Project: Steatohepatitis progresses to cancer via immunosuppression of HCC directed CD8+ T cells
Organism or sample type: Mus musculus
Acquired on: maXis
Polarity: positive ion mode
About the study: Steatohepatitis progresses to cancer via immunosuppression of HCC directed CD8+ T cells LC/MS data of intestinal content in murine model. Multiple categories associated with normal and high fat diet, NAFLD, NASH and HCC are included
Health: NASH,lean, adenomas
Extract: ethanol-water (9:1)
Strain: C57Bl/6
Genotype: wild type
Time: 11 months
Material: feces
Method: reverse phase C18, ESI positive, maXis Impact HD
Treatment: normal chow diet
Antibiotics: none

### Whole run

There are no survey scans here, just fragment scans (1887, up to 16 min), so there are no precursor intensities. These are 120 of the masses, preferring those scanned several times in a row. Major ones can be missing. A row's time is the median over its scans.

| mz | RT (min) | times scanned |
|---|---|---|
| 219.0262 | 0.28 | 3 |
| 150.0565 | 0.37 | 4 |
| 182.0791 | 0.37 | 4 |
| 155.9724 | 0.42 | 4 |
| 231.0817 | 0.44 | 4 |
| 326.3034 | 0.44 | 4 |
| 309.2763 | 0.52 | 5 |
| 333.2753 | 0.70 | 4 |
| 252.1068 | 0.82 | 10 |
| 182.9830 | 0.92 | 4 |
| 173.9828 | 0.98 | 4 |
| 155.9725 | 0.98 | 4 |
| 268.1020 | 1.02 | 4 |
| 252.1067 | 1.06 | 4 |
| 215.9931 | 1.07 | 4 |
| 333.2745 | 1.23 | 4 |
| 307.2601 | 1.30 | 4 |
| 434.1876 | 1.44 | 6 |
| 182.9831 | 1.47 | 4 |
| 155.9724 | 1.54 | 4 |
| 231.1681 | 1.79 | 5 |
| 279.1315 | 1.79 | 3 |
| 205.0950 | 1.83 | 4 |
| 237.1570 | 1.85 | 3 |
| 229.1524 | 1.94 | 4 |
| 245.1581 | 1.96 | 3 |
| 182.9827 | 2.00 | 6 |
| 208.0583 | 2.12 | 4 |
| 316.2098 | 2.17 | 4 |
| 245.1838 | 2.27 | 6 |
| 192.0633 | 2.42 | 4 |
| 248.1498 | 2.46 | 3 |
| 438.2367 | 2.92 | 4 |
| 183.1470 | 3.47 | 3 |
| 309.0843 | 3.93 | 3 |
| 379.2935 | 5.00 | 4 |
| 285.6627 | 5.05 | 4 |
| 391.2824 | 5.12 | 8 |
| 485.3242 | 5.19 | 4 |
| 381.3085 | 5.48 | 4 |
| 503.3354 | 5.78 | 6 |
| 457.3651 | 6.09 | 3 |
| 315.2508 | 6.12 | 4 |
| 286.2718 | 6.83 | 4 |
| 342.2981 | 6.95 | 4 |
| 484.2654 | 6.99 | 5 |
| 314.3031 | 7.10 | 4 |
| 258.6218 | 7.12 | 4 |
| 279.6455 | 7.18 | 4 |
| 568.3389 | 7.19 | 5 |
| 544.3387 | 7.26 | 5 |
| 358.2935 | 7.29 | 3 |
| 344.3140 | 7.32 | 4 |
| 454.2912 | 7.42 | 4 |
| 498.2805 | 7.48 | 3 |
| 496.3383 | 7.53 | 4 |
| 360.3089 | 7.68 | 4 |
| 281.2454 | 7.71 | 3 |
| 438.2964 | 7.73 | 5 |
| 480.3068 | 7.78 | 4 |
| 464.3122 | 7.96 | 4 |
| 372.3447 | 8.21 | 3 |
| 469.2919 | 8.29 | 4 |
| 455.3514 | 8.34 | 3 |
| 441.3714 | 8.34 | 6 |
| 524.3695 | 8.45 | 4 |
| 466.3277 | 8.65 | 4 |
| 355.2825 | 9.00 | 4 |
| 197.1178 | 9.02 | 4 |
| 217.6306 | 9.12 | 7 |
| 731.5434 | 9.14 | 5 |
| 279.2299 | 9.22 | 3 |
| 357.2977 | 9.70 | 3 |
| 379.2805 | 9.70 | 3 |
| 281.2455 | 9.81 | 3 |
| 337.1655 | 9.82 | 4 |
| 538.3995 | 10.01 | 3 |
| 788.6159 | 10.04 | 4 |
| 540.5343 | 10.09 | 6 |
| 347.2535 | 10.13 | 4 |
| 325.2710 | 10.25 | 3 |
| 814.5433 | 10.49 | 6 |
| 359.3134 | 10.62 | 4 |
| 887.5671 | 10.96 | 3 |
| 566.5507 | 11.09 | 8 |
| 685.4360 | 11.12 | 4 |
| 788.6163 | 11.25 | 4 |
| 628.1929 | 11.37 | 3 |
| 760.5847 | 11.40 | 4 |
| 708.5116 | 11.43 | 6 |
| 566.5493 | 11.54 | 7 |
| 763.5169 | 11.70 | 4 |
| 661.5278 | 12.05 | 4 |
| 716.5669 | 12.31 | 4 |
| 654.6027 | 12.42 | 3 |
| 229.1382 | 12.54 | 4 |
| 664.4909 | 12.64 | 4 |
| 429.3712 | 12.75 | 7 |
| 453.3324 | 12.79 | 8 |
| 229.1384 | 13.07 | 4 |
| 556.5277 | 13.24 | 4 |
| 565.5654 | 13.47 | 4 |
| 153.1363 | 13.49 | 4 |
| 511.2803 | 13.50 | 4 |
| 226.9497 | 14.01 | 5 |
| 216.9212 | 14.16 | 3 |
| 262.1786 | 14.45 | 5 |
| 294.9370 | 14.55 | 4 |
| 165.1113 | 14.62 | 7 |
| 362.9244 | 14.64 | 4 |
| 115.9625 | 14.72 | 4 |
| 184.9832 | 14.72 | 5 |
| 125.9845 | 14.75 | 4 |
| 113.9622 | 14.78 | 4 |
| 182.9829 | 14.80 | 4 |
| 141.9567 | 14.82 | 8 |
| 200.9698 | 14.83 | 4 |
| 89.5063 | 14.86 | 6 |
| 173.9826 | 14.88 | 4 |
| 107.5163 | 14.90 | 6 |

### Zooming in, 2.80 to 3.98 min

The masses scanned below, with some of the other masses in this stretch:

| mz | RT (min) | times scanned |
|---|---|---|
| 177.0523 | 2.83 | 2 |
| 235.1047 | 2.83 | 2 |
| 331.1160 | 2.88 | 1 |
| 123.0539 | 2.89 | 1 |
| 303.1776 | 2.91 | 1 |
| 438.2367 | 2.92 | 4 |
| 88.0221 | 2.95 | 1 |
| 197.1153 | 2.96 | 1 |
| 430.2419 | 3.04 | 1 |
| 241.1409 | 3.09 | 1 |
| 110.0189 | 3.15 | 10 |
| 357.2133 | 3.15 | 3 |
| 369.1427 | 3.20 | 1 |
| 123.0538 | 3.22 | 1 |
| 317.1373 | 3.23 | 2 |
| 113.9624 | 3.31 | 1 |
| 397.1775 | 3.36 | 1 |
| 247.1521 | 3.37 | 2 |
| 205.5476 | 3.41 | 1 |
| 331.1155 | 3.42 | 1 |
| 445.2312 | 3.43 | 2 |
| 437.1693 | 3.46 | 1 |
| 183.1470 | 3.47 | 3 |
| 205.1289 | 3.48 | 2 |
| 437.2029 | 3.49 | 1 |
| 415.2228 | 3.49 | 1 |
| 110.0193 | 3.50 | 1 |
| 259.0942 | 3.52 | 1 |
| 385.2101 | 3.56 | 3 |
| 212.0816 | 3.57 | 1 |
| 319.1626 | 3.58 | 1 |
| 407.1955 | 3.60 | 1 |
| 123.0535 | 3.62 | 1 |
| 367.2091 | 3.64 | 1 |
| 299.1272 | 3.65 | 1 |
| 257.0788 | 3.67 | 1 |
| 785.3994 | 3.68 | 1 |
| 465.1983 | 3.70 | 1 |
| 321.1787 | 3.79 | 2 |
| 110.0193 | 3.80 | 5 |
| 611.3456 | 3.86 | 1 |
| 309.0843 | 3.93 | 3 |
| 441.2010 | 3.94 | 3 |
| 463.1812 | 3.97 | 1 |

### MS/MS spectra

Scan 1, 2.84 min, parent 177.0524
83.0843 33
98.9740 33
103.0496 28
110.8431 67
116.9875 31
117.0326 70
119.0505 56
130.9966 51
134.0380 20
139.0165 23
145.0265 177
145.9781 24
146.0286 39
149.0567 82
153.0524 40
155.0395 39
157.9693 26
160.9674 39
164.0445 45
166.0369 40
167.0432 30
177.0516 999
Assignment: Neutral losses: CO to 149.0567, CH4O to 145.0265, C2H4O2 to 117.0326.

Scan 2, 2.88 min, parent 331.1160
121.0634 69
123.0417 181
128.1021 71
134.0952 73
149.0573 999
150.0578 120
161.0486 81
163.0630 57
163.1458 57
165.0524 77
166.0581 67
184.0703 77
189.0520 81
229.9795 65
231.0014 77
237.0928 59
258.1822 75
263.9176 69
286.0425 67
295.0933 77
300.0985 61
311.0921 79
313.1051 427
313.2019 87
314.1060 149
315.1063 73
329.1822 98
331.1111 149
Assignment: The ion is C18H19O6+. This scan alone may not settle the call. Much of the strong signal is not assigned to this ion.

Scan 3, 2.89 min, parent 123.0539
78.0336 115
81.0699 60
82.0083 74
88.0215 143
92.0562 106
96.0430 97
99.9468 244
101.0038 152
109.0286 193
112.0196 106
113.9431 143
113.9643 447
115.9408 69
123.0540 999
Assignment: Tentative composition C6H7N2O+. This scan alone may not settle the call. Much of the strong signal is not assigned to this ion.

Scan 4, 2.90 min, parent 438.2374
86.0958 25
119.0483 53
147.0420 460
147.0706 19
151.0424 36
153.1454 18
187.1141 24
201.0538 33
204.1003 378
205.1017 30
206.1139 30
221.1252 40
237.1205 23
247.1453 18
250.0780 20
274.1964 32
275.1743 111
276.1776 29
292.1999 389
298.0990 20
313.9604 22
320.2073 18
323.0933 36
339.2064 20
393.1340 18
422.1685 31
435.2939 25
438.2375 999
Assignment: Level 3: C25H31N3O4 | [M+H]+ | Dicoumaroyl Spermidine or isomer | O=C(C=Cc1ccc(O)cc1)NCCCCNCCCNC(=O)C=Cc1ccc(O)cc1. (Benzene and substituted derivatives).
Annotated peaks: 438.2375: precursor; 292.1999: C16H26N3O2+ (loss of C9H6O2); 275.1743: C16H23N2O2+ (loss of C9H9NO2); 204.1003: C12H14NO2+; 119.0483: C8H7O+

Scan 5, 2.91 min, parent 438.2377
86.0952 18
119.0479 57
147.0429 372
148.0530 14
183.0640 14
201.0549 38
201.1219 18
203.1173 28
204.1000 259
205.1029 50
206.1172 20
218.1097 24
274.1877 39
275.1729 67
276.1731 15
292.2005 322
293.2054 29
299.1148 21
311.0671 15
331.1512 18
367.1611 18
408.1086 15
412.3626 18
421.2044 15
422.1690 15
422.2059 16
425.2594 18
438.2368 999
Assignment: C25H31N3O4, [M+H]+: Dicoumaroyl Spermidine or an isomer (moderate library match). O=C(C=Cc1ccc(O)cc1)NCCCCNCCCNC(=O)C=Cc1ccc(O)cc1. Belongs to Benzenoids / Benzene and substituted derivatives.
Annotated peaks: 438.2368: precursor; 422.2059: C24H28N3O4+ (loss of CH4); 292.2005: C16H26N3O2+ (loss of C9H6O2); 275.1729: C16H23N2O2+ (loss of C9H9NO2); 203.1173: C12H15N2O+; 147.0429: C9H7O2+

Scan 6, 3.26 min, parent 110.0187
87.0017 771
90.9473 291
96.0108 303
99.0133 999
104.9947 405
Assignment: Reads as inorganic or metal-containing ion. This scan alone may not settle the call.

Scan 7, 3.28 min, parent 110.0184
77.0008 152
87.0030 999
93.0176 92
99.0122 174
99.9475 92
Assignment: Reads as inorganic or metal-containing ion. This scan alone may not settle the call.

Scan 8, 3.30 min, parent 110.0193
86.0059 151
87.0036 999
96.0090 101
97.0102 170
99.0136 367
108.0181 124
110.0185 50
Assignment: Reads as inorganic or metal-containing ion. This scan alone may not settle the call.

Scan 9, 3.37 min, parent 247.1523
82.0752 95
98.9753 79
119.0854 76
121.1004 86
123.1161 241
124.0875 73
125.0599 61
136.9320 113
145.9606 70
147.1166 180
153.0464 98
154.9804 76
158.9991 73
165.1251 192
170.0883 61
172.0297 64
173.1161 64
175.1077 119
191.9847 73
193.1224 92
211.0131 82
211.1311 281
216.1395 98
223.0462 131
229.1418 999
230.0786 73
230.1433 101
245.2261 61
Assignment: Tentative composition C12H23O5+. This scan alone may not settle the call.
Annotated peaks: 229.1418: C12H21O4+ (loss of H2O); 211.1311: C12H19O3+ (loss of 2 H2O); 193.1224: C12H17O2+ (loss of 3 H2O); 173.1161: C9H17O3+ (loss of C3H6O2); 147.1166: C11H15+; 125.0599: C7H9O2+; 123.1161: C9H15+ (loss of C3H8O5); 121.1004: C9H13+; 119.0854: C9H11+

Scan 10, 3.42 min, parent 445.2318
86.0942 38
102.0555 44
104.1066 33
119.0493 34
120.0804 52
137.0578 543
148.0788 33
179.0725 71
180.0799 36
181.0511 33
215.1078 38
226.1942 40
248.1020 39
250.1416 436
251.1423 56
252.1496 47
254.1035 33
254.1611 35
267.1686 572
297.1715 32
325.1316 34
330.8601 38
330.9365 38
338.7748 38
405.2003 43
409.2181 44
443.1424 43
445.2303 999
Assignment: Tentative composition C24H33N2O6+.
Annotated peaks: 445.2303: precursor; 405.2003: C21H29N2O6+ (loss of C3H4); 297.1715: C16H25O5+ (loss of C8H8N2O); 267.1686: C14H23N2O3+ (loss of C10H10O3); 254.1611: C10H24NO6+ (loss of C14H9N); 254.1035: C12H16NO5+ (loss of C12H17NO); 215.1078: C14H15O2+; 181.0511: C9H9O4+; 180.0799: C13H10N+; 120.0804: C8H10N+; 119.0493: C8H7O+; 104.1066: C5H14NO+; 102.0555: C4H8NO2+
Structure candidates for C24H32N2O6 [M+H]+, most likely first: JBIR-94, COc1cc(CCC(=O)NCCCCNC(=O)CCc2ccc(O)c(OC)c2)ccc1O (0.39); something else (0.61)

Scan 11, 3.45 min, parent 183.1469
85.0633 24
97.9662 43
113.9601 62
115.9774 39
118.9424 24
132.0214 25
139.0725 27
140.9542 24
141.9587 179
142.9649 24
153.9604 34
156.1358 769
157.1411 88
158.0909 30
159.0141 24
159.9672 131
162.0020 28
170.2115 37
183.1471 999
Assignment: Reads as inorganic or metal-containing ion. This scan alone may not settle the call.

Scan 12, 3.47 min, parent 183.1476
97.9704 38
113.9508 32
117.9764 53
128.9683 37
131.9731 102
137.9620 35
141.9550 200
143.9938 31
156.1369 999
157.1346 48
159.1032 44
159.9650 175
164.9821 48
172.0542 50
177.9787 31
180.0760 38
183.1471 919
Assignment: Ion C10H19N2O+, likely [M+H]+ of C10H18N2O; structure open.
Annotated peaks: 183.1471: precursor; 157.1346: C8H17N2O+ (loss of C2H2); 156.1369: C9H18NO+ (loss of HCN)

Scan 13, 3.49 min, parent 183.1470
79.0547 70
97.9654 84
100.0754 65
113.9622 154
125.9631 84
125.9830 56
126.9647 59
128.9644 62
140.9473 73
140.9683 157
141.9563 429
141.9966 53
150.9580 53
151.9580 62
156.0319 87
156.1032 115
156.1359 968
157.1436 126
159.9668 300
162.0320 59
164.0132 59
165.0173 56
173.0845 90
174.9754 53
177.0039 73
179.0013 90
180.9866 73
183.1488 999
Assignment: The ion is C10H19N2O+. This scan alone may not settle the call. Much of the strong signal is not assigned to this ion.

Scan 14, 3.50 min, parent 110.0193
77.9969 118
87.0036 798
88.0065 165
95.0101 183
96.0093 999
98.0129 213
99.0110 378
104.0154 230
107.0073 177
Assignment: Reads as inorganic or metal-containing ion.

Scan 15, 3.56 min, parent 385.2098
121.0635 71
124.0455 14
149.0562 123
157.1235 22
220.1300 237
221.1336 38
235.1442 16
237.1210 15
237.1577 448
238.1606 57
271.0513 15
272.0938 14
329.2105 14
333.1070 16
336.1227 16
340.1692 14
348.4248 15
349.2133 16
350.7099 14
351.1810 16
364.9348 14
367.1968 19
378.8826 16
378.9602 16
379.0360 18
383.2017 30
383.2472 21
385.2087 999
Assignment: The ion is C22H29N2O4+.
Annotated peaks: 385.2087: precursor; 237.1577: C13H21N2O2+ (loss of C9H8O2); 157.1235: C9H17O2+; 149.0562: C4H9N2O4+; 121.0635: C8H9O+

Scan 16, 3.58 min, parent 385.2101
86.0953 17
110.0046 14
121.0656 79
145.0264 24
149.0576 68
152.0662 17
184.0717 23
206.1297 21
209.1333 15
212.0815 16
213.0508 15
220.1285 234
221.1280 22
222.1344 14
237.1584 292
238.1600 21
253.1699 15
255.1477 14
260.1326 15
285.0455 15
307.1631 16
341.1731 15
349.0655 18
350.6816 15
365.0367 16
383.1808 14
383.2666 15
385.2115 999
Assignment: Tentative composition C22H29N2O4+. This scan alone may not settle the call.
Annotated peaks: 385.2115: precursor; 341.1731: C21H25O4+ (loss of CH4N2); 307.1631: C16H23N2O4+ (loss of C6H6); 255.1477: C16H19N2O+ (loss of C6H10O3); 253.1699: C17H21N2+ (loss of C5H8O4); 237.1584: C13H21N2O2+ (loss of C9H8O2); 221.1280: C12H17N2O2+ (loss of C10H12O2); 209.1333: C16H17+ (loss of C6H12N2O4); 121.0656: C8H9O+; 86.0953: C5H12N+

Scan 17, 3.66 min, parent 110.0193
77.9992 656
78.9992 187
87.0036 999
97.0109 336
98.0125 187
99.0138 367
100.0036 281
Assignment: Reads as inorganic or metal-containing ion. This scan alone may not settle the call.

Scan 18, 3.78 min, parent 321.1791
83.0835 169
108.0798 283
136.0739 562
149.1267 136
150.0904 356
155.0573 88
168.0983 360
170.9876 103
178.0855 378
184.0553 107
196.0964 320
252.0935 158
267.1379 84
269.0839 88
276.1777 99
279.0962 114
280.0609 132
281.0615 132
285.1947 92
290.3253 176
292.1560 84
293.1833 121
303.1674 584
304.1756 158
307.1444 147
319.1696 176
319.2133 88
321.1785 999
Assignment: Ion C17H25N2O4+, likely [M+H]+ of C17H24N2O4; structure open. This scan alone may not settle the call.
Annotated peaks: 321.1785: precursor; 303.1674: C17H23N2O3+ (loss of H2O); 293.1833: C16H25N2O3+ (loss of CO); 292.1560: C16H22NO4+ (loss of CH3N); 196.0964: C10H14NO3+ (loss of C7H11NO); 178.0855: C10H12NO2+ (loss of C7H13NO2); 150.0904: C9H12NO+ (loss of C8H13NO3); 149.1267: C6H17N2O2+ (loss of C11H8O2); 136.0739: C8H10NO+ (loss of C9H15NO3); 108.0798: C7H10N+

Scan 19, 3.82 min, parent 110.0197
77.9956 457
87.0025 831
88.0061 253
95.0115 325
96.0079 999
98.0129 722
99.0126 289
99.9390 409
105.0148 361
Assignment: Reads as inorganic or metal-containing ion.

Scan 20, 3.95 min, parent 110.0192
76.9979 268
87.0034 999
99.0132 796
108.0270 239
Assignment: Reads as inorganic or metal-containing ion. This scan alone may not settle the call.

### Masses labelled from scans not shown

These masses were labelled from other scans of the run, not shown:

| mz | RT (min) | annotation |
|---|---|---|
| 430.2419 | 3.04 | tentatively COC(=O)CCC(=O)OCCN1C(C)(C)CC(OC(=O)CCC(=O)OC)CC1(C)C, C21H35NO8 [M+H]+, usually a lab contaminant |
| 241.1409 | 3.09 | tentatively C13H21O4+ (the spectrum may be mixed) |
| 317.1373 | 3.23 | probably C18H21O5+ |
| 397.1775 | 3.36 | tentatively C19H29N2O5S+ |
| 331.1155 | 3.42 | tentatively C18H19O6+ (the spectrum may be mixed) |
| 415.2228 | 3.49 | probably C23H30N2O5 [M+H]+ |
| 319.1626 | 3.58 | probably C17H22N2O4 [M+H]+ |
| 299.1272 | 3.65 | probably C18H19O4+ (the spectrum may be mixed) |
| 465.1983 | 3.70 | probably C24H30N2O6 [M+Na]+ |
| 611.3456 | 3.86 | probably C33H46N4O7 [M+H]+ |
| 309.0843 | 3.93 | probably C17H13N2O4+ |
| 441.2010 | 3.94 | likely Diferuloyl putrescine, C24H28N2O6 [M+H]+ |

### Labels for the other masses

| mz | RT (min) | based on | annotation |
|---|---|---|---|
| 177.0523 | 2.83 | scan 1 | unassigned |
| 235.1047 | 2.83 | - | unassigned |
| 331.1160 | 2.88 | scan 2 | probably C18H19O6+ (the spectrum may be mixed) |
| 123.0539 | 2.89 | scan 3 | tentatively C6H7N2O+ (the spectrum may be mixed) |
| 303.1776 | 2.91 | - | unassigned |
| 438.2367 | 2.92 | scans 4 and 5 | tentatively Dicoumaroyl Spermidine or an isomer, C25H31N3O4 [M+H]+ |
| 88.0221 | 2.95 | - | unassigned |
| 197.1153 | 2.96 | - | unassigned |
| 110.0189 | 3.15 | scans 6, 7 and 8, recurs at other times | probably an inorganic or metal-containing ion (perhaps background, or a peak's tail) |
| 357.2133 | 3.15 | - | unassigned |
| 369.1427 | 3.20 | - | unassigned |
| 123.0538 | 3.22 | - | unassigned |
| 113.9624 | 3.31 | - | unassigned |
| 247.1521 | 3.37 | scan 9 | tentatively C12H23O5+ |
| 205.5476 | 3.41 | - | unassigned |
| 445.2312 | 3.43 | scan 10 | tentatively C24H33N2O6+ |
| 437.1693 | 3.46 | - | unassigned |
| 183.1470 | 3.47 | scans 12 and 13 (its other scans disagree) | probably C10H18N2O [M+H]+ |
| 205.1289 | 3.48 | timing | probably [M+Na]+ of the molecule that gives 183.1470 (C10H18N2O) |
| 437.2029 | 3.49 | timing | probably [M+Na]+ of the molecule that gives 415.2228 (C23H30N2O5) |
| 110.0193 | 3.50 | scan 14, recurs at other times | probably an inorganic or metal-containing ion (perhaps background, or a peak's tail) |
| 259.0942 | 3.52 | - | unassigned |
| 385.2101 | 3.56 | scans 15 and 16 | C22H29N2O4+ |
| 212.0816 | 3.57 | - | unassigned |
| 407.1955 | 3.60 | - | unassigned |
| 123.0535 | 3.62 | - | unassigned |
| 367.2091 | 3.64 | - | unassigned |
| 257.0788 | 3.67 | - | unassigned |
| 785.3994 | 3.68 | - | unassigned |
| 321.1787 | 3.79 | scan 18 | probably C17H24N2O4 [M+H]+ |
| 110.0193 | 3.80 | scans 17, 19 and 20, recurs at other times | probably an inorganic or metal-containing ion (perhaps background, or a peak's tail) |
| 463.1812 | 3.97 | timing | probably [M+Na]+ of the molecule that gives 441.2010 (likely Diferuloyl putrescine) |

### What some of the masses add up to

- At 3.47 min, 2 masses probably come from one molecule, C10H18N2O: 183.1470 [M+H]+ and 205.1289 [M+Na]+.
- At 3.49 min, 2 masses probably come from one molecule, C23H30N2O5: 415.2228 [M+H]+ and 437.2029 [M+Na]+.
- At 3.94 min, 2 masses probably come from one molecule, likely Diferuloyl putrescine (C24H28N2O6): 441.2010 [M+H]+ and 463.1812 [M+Na]+.